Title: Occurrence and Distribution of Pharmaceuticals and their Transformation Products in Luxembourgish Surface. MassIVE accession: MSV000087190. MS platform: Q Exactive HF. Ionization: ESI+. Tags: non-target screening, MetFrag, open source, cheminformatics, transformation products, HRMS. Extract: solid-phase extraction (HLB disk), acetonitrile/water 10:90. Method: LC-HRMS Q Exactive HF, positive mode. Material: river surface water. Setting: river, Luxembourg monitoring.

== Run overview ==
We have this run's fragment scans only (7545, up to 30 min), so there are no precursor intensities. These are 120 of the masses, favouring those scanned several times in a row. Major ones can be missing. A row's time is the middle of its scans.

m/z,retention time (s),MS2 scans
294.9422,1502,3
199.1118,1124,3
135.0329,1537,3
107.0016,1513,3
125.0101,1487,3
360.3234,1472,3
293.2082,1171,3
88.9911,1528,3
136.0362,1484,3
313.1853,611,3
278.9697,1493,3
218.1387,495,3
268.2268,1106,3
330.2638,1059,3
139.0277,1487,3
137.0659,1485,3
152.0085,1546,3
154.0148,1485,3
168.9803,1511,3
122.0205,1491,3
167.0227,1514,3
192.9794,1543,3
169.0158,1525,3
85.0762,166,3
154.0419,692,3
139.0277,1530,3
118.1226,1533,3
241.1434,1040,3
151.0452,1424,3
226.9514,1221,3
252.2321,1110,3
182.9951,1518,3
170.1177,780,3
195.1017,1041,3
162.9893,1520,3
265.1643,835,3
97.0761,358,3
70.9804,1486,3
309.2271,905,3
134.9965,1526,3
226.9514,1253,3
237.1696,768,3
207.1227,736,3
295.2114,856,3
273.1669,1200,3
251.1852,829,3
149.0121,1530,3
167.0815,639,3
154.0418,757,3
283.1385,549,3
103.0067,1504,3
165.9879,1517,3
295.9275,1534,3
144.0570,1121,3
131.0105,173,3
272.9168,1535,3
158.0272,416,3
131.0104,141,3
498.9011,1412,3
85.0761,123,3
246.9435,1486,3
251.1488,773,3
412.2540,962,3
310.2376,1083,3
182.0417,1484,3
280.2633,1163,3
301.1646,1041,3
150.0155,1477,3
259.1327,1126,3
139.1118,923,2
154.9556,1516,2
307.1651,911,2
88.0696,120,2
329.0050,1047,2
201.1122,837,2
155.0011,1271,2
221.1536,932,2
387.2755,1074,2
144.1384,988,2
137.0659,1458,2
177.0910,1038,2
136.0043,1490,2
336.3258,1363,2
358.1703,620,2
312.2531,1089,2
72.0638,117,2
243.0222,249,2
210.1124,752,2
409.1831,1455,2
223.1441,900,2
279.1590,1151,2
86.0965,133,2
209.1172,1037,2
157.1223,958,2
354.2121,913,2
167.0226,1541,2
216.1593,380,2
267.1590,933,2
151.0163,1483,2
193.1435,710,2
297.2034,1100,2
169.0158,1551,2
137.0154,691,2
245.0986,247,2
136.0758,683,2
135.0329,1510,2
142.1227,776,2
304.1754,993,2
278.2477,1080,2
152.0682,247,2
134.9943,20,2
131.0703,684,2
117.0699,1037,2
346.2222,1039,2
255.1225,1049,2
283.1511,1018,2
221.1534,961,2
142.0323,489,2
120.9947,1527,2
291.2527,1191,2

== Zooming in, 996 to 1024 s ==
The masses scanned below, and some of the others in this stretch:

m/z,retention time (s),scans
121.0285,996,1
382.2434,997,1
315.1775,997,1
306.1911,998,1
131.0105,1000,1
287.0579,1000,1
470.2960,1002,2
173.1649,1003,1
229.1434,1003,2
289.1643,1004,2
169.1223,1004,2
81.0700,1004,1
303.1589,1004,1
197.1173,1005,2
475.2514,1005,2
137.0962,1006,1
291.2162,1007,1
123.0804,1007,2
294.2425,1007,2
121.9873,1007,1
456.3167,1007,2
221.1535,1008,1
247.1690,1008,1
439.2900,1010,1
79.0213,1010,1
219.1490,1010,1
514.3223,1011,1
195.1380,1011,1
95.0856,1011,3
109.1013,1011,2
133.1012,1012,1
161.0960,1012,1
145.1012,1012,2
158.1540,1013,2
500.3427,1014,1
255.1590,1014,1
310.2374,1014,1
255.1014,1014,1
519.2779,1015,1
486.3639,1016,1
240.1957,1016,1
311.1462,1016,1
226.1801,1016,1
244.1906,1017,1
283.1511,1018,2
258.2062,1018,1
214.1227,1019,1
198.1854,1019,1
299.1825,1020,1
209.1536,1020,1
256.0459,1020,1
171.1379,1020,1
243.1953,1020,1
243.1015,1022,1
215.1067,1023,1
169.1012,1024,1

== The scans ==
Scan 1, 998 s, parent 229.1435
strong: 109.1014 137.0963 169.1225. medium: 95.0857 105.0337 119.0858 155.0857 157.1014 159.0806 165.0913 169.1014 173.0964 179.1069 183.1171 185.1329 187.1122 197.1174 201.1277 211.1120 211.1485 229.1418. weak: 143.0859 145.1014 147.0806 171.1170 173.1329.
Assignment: Likely formula C12H20O4 ([M+H]+, ion C12H21O4+). Confidence 0.95.
Peak assignments: 229.1418 = C12H21O4+ (precursor); 197.1174 = C11H17O3+; 179.1069 = C11H15O2+; 169.1225 = C10H17O2+; 165.0913 = C10H13O2+; 159.0806 = C11H11O+; 157.1014 = C12H13+; 147.0806 = C10H11O+; 145.1014 = C11H13+; 143.0859 = C11H11+; 137.0963 = C9H13O+; 119.0858 = C9H11+; 109.1014 = C8H13+; 105.0337 = C7H5O+; 95.0857 = C7H11+

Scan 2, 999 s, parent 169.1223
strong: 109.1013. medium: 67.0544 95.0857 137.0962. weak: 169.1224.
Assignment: Ion formula C10H17O2+; adduct and structure open. Confidence 1.00.
Peak assignments: 169.1224 = C10H17O2+ (precursor); 137.0962 = C9H13O+; 109.1013 = C8H13+; 95.0857 = C7H11+; 67.0544 = C5H7+

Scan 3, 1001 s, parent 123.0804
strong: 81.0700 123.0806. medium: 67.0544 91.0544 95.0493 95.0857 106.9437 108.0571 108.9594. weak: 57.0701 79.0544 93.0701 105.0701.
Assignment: Likely formula C8H10O ([M+H]+, ion C8H11O+). Confidence 0.97.
Ranked candidates for C8H10O [M+H]+: 3,4-Xylenol, Cc1ccc(O)cc1C 6%; 2-Methylbenzyl alcohol, Cc1ccccc1CO 4%; 2,4-dimethylphenol, Cc1ccc(O)c(C)c1 4%; 4-Ethylphenol, CCc1ccc(O)cc1 4%; 2,6-Xylenol, Cc1cccc(C)c1O 4%; other 78%
Peak assignments: 123.0806 = C8H11O+ (precursor); 108.0571 = C7H8O+•; 105.0701 = C8H9+; 95.0857 = C7H11+; 95.0493 = C6H7O+; 93.0701 = C7H9+; 91.0544 = C7H7+; 81.0700 = C6H9+; 79.0544 = C6H7+; 67.0544 = C5H7+; 57.0701 = C4H9+

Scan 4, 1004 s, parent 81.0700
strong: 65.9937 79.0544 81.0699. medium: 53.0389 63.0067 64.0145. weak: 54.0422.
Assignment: Ion formula C6H9+; adduct and structure open. May be an in-source fragment.

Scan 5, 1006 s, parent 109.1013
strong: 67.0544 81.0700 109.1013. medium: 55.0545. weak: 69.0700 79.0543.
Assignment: Ion formula C8H13+; adduct and structure open. Confidence 1.00.
Peak assignments: 109.1013 = C8H13+ (precursor); 81.0700 = C6H9+; 79.0543 = C6H7+; 69.0700 = C5H9+; 67.0544 = C5H7+; 55.0545 = C4H7+

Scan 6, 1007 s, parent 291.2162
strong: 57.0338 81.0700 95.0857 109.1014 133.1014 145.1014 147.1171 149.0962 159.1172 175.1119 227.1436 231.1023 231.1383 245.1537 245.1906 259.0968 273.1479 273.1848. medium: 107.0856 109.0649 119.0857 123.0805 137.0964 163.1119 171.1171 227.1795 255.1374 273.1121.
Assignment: Best ion formula, uncertain: C15H31O5+. This scan alone may not settle the call.

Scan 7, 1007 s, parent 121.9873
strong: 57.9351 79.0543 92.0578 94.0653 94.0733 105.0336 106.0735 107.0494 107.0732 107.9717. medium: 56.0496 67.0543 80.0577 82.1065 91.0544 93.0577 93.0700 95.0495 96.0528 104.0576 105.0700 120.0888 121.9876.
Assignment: Unknown.

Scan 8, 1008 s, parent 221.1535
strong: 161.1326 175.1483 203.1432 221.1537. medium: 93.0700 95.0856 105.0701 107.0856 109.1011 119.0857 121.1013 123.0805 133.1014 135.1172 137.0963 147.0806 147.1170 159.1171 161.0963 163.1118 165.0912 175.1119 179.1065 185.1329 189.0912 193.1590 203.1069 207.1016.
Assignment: Ion formula C14H21O2+; adduct and structure open. Confidence 1.00.
Peak assignments: 221.1537 = C14H21O2+ (precursor); 203.1432 = C14H19O+; 193.1590 = C13H21O+; 185.1329 = C14H17+; 179.1065 = C11H15O2+; 175.1483 = C13H19+; 175.1119 = C12H15O+; 165.0912 = C10H13O2+; 163.1118 = C11H15O+; 161.1326 = C12H17+; 161.0963 = C11H13O+; 159.1171 = C12H15+; 147.1170 = C11H15+; 147.0806 = C10H11O+; 137.0963 = C9H13O+; 135.1172 = C10H15+; 133.1014 = C10H13+; 123.0805 = C8H11O+; 121.1013 = C9H13+; 119.0857 = C9H11+; 109.1011 = C8H13+; 107.0856 = C8H11+; 105.0701 = C8H9+; 95.0856 = C7H11+; 93.0700 = C7H9+

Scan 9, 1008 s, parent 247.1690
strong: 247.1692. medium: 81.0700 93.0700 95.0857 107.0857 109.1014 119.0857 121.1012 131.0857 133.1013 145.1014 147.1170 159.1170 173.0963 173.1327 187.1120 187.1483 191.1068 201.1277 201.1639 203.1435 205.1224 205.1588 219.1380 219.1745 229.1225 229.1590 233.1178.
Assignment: Ion formula C16H23O2+; adduct and structure open. Confidence 0.99.
Peak assignments: 247.1692 = C16H23O2+ (precursor); 229.1590 = C16H21O+; 219.1745 = C15H23O+; 219.1380 = C14H19O2+; 205.1588 = C14H21O+; 205.1224 = C13H17O2+; 203.1435 = C14H19O+; 201.1639 = C15H21+; 201.1277 = C14H17O+; 191.1068 = C12H15O2+; 187.1483 = C14H19+; 187.1120 = C13H15O+; 173.1327 = C13H17+; 173.0963 = C12H13O+; 159.1170 = C12H15+; 147.1170 = C11H15+; 145.1014 = C11H13+; 133.1013 = C10H13+; 131.0857 = C10H11+; 121.1012 = C9H13+; 119.0857 = C9H11+; 109.1014 = C8H13+; 107.0857 = C8H11+; 95.0857 = C7H11+; 93.0700 = C7H9+; 81.0700 = C6H9+

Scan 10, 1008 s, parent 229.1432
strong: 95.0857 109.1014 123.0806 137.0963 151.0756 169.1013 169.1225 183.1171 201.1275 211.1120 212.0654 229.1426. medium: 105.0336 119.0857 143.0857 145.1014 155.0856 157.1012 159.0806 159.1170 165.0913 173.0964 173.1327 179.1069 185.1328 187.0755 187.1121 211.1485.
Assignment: Likely formula C12H20O4 ([M+H]+, ion C12H21O4+). Confidence 0.82.
Ranked candidates for C12H20O4 [M+H]+: COC(=O)C1CCC(C)(C(=O)OC)C1(C)C 7%; 1,10-dimethyl ester-2-decenedioic acid, COC(=O)C=CCCCCCCC(=O)OC 5%; other 88%
Peak assignments: 229.1426 = C12H21O4+ (precursor); 179.1069 = C11H15O2+; 169.1225 = C10H17O2+; 165.0913 = C10H13O2+; 159.0806 = C11H11O+; 157.1012 = C12H13+; 151.0756 = C9H11O2+; 145.1014 = C11H13+; 143.0857 = C11H11+; 137.0963 = C9H13O+; 123.0806 = C8H11O+; 119.0857 = C9H11+; 109.1014 = C8H13+; 105.0336 = C7H5O+; 95.0857 = C7H11+

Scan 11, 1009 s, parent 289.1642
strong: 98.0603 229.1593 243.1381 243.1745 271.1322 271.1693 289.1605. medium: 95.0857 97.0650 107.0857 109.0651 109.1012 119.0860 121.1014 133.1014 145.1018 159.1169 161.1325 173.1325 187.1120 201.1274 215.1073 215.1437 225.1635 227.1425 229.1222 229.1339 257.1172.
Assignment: Best ion formula, uncertain: C14H25O6+. Another ion of the same compound would help confirm this.

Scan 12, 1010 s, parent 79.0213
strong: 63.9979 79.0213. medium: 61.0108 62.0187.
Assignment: Dimethyl sulfoxide, C[S+](C)[O-]; C2H6OS, [M+H]+. No standard was run. Confidence 0.90.
Ranked candidates for C2H6OS [M+H]+: Dimethyl sulfoxide, C[S+](C)[O-] 90%; other 10%
Peak assignments: 79.0213 = C2H7OS+ (precursor); 61.0108 = C2H5S+

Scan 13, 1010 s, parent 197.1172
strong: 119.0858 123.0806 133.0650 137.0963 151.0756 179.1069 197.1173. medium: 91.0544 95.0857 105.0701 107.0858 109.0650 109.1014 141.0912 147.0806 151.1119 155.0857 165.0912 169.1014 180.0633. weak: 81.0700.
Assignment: Ion formula C11H17O3+; adduct and structure open. Confidence 1.00.
Peak assignments: 197.1173 = C11H17O3+ (precursor); 179.1069 = C11H15O2+; 165.0912 = C10H13O2+; 151.1119 = C10H15O+; 151.0756 = C9H11O2+; 147.0806 = C10H11O+; 141.0912 = C8H13O2+; 137.0963 = C9H13O+; 133.0650 = C9H9O+; 123.0806 = C8H11O+; 119.0858 = C9H11+; 109.1014 = C8H13+; 109.0650 = C7H9O+; 107.0858 = C8H11+; 105.0701 = C8H9+; 95.0857 = C7H11+; 91.0544 = C7H7+; 81.0700 = C6H9+

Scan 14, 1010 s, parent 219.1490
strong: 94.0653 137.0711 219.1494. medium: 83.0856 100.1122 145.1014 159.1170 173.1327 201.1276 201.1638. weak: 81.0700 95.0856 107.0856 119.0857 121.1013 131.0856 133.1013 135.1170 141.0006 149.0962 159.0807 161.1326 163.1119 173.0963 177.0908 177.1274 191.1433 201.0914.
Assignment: [M+H]+ of C13H18N2O, probably 1-cyclohexyl-3-phenylurea, O=C(Nc1ccccc1)NC1CCCCC1. Confidence 0.77. Class: Benzene and substituted derivatives.
Ranked candidates for C13H18N2O [M+H]+: 1-cyclohexyl-3-phenylurea, O=C(Nc1ccccc1)NC1CCCCC1 77%; other 23%
Peak assignments: 219.1494 = C13H19N2O+ (precursor); 177.1274 = C12H17O+; 173.0963 = C12H13O+; 163.1119 = C11H15O+; 161.1326 = C12H17+; 159.1170 = C12H15+; 159.0807 = C11H11O+; 149.0962 = C10H13O+; 145.1014 = C11H13+; 137.0711 = C7H9N2O+; 135.1170 = C10H15+; 133.1013 = C10H13+; 131.0856 = C10H11+; 121.1013 = C9H13+; 119.0857 = C9H11+; 107.0856 = C8H11+; 100.1122 = C6H14N+; 95.0856 = C7H11+; 94.0653 = C6H8N+; 83.0856 = C6H11+; 81.0700 = C6H9+

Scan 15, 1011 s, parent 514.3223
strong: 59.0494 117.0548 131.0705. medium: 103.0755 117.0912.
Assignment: Likely formula C23H44O11 ([M+NH4]+, ion C23H48NO11+). Confidence 0.90.
Peak assignments: 131.0705 = C6H11O3+; 117.0912 = C6H13O2+; 117.0548 = C5H9O3+; 103.0755 = C5H11O2+; 59.0494 = C3H7O+

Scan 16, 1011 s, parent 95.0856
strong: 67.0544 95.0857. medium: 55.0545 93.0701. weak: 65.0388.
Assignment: Ion formula C7H11+; adduct and structure open. Confidence 1.00.
Peak assignments: 95.0857 = C7H11+ (precursor); 67.0544 = C5H7+; 65.0388 = C5H5+; 55.0545 = C4H7+

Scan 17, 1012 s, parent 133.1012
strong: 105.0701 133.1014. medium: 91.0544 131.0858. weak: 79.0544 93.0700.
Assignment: Ion formula C10H13+; adduct and structure open. Confidence 1.00.
Peak assignments: 133.1014 = C10H13+ (precursor); 105.0701 = C8H9+; 93.0700 = C7H9+; 91.0544 = C7H7+; 79.0544 = C6H7+

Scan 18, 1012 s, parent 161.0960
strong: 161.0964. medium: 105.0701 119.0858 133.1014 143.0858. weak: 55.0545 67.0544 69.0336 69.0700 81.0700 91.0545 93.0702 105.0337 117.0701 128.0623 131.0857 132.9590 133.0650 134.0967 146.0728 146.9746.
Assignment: Ion formula C11H13O+; adduct and structure open. Confidence 1.00.
Peak assignments: 161.0964 = C11H13O+ (precursor); 143.0858 = C11H11+; 133.1014 = C10H13+; 133.0650 = C9H9O+; 131.0857 = C10H11+; 119.0858 = C9H11+; 117.0701 = C9H9+; 105.0701 = C8H9+; 105.0337 = C7H5O+; 93.0702 = C7H9+; 91.0545 = C7H7+; 81.0700 = C6H9+; 69.0700 = C5H9+; 69.0336 = C4H5O+; 67.0544 = C5H7+; 55.0545 = C4H7+

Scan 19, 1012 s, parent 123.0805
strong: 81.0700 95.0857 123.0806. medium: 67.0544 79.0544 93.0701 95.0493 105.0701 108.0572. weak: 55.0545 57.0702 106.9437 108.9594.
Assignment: Ion formula C8H11O+; adduct and structure open. Confidence 1.00.
Peak assignments: 123.0806 = C8H11O+ (precursor); 108.0572 = C7H8O+•; 105.0701 = C8H9+; 95.0857 = C7H11+; 95.0493 = C6H7O+; 93.0701 = C7H9+; 81.0700 = C6H9+; 79.0544 = C6H7+; 67.0544 = C5H7+; 57.0702 = C4H9+; 55.0545 = C4H7+

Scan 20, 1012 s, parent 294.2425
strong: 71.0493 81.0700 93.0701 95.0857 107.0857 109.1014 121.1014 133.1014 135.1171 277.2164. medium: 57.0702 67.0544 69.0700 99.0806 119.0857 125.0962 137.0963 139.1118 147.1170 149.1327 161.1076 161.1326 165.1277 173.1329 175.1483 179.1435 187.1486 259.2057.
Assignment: Best ion formula, uncertain: C18H32NO2+. Confidence 0.90.
Peak assignments: 277.2164 = C18H29O2+; 259.2057 = C18H27O+; 179.1435 = C12H19O+; 175.1483 = C13H19+; 165.1277 = C11H17O+; 161.1326 = C12H17+; 149.1327 = C11H17+; 147.1170 = C11H15+; 139.1118 = C9H15O+; 137.0963 = C9H13O+; 135.1171 = C10H15+; 133.1014 = C10H13+; 125.0962 = C8H13O+; 121.1014 = C9H13+; 119.0857 = C9H11+; 109.1014 = C8H13+; 107.0857 = C8H11+; 99.0806 = C6H11O+; 95.0857 = C7H11+; 93.0701 = C7H9+; 81.0700 = C6H9+; 71.0493 = C4H7O+; 69.0700 = C5H9+; 67.0544 = C5H7+; 57.0702 = C4H9+

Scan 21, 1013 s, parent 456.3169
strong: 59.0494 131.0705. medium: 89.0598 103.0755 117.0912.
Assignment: Likely formula C21H42O9 ([M+NH4]+, ion C21H46NO9+). Confidence 0.99.
Ranked candidates for C21H42O9 [M+NH4]+: CC(O)COC(C)COC(C)COC(C)COC(C)COC(C)COC(C)C(=O)O (in silico) 15%; CC(O)COC(C)COC(C)COC(C)COC(C)COC(C)COCCC(=O)O 5%; other 80%
Peak assignments: 131.0705 = C6H11O3+; 117.0912 = C6H13O2+; 103.0755 = C5H11O2+; 89.0598 = C4H9O2+; 59.0494 = C3H7O+

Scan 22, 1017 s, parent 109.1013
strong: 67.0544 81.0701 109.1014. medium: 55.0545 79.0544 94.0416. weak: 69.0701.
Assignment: Ion formula C8H13+; adduct and structure open. May be an in-source fragment. Confidence 1.00.
Peak assignments: 109.1014 = C8H13+ (precursor); 81.0701 = C6H9+; 79.0544 = C6H7+; 69.0701 = C5H9+; 67.0544 = C5H7+; 55.0545 = C4H7+

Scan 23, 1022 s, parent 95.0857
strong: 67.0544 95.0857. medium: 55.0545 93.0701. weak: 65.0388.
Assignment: Ion formula C7H11+; adduct and structure open. Confidence 1.00.
Peak assignments: 95.0857 = C7H11+ (precursor); 67.0544 = C5H7+; 65.0388 = C5H5+; 55.0545 = C4H7+

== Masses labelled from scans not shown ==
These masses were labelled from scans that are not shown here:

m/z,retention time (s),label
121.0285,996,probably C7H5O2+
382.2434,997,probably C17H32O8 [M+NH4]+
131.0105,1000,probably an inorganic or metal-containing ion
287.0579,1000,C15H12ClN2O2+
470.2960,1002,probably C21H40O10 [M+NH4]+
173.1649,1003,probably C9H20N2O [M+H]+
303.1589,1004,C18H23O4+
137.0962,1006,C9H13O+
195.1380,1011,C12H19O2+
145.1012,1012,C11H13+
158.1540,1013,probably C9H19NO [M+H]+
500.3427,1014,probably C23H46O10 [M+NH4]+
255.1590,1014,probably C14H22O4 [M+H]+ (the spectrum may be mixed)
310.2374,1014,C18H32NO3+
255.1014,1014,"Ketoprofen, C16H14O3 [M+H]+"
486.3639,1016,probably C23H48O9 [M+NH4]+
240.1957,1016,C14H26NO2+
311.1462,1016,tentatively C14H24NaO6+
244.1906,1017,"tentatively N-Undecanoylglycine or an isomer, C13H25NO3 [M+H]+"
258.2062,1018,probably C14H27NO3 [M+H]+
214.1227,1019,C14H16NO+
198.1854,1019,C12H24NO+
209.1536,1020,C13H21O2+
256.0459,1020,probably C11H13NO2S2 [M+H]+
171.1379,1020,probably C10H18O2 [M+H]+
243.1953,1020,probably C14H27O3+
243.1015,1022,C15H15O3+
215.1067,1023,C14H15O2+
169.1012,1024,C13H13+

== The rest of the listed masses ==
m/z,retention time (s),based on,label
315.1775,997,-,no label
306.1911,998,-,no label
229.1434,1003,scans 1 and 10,probably C12H20O4 [M+H]+
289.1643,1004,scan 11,tentatively C14H25O6+
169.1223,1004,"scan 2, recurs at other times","C10H17O2+ (perhaps background, or a peak's tail)"
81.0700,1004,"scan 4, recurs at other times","probably C6H9+ (perhaps background, or a peak's tail)"
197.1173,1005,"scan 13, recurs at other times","C11H17O3+ (perhaps background, or a peak's tail)"
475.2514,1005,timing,probably [M+Na]+ of the molecule that gives 470.2960 (C21H40O10)
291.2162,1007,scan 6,tentatively C15H31O5+
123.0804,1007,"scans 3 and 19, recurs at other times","probably C8H10O [M+H]+ (perhaps background, or a peak's tail)"
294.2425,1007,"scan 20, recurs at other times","tentatively C18H32NO2+ (perhaps background, or a peak's tail)"
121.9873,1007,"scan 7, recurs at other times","no label (perhaps background, or a peak's tail)"
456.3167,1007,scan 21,probably C21H42O9 [M+NH4]+
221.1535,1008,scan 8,C14H21O2+
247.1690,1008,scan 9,C16H23O2+
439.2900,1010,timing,probably [M+H]+ of the molecule that gives 456.3167 (C21H42O9)
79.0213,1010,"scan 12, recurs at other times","Dimethyl sulfoxide, C2H6OS [M+H]+, usually a lab contaminant (perhaps background, or a peak's tail)"
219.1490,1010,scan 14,"likely 1-cyclohexyl-3-phenylurea, C13H18N2O [M+H]+"
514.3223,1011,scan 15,probably C23H44O11 [M+NH4]+
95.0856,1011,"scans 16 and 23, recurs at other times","C7H11+ (perhaps background, or a peak's tail)"
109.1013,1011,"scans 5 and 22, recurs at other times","C8H13+ (perhaps background, or a peak's tail)"
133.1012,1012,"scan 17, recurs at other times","C10H13+ (perhaps background, or a peak's tail)"
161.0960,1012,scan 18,C11H13O+
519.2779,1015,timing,probably [M+Na]+ of the molecule that gives 514.3223 (C23H44O11)
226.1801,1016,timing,probably [M+H-H2O]+ of the molecule that gives 244.1906 (tentatively N-Undecanoylglycine or an isomer)
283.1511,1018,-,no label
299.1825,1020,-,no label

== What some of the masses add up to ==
- At 1002 s, 2 masses probably come from one molecule, C21H40O10: 470.2960 [M+NH4]+ and 475.2514 [M+Na]+.
- At 1007 s, 2 masses probably come from one molecule, C21H42O9: 456.3167 [M+NH4]+ and 439.2900 [M+H]+.
- At 1011 s, 2 masses probably come from one molecule, C23H44O11: 514.3223 [M+NH4]+ and 519.2779 [M+Na]+.
- At 1017 s, 2 masses probably come from one molecule, tentatively N-Undecanoylglycine or an isomer (C13H25NO3): 244.1906 [M+H]+ and 226.1801 [M+H-H2O]+.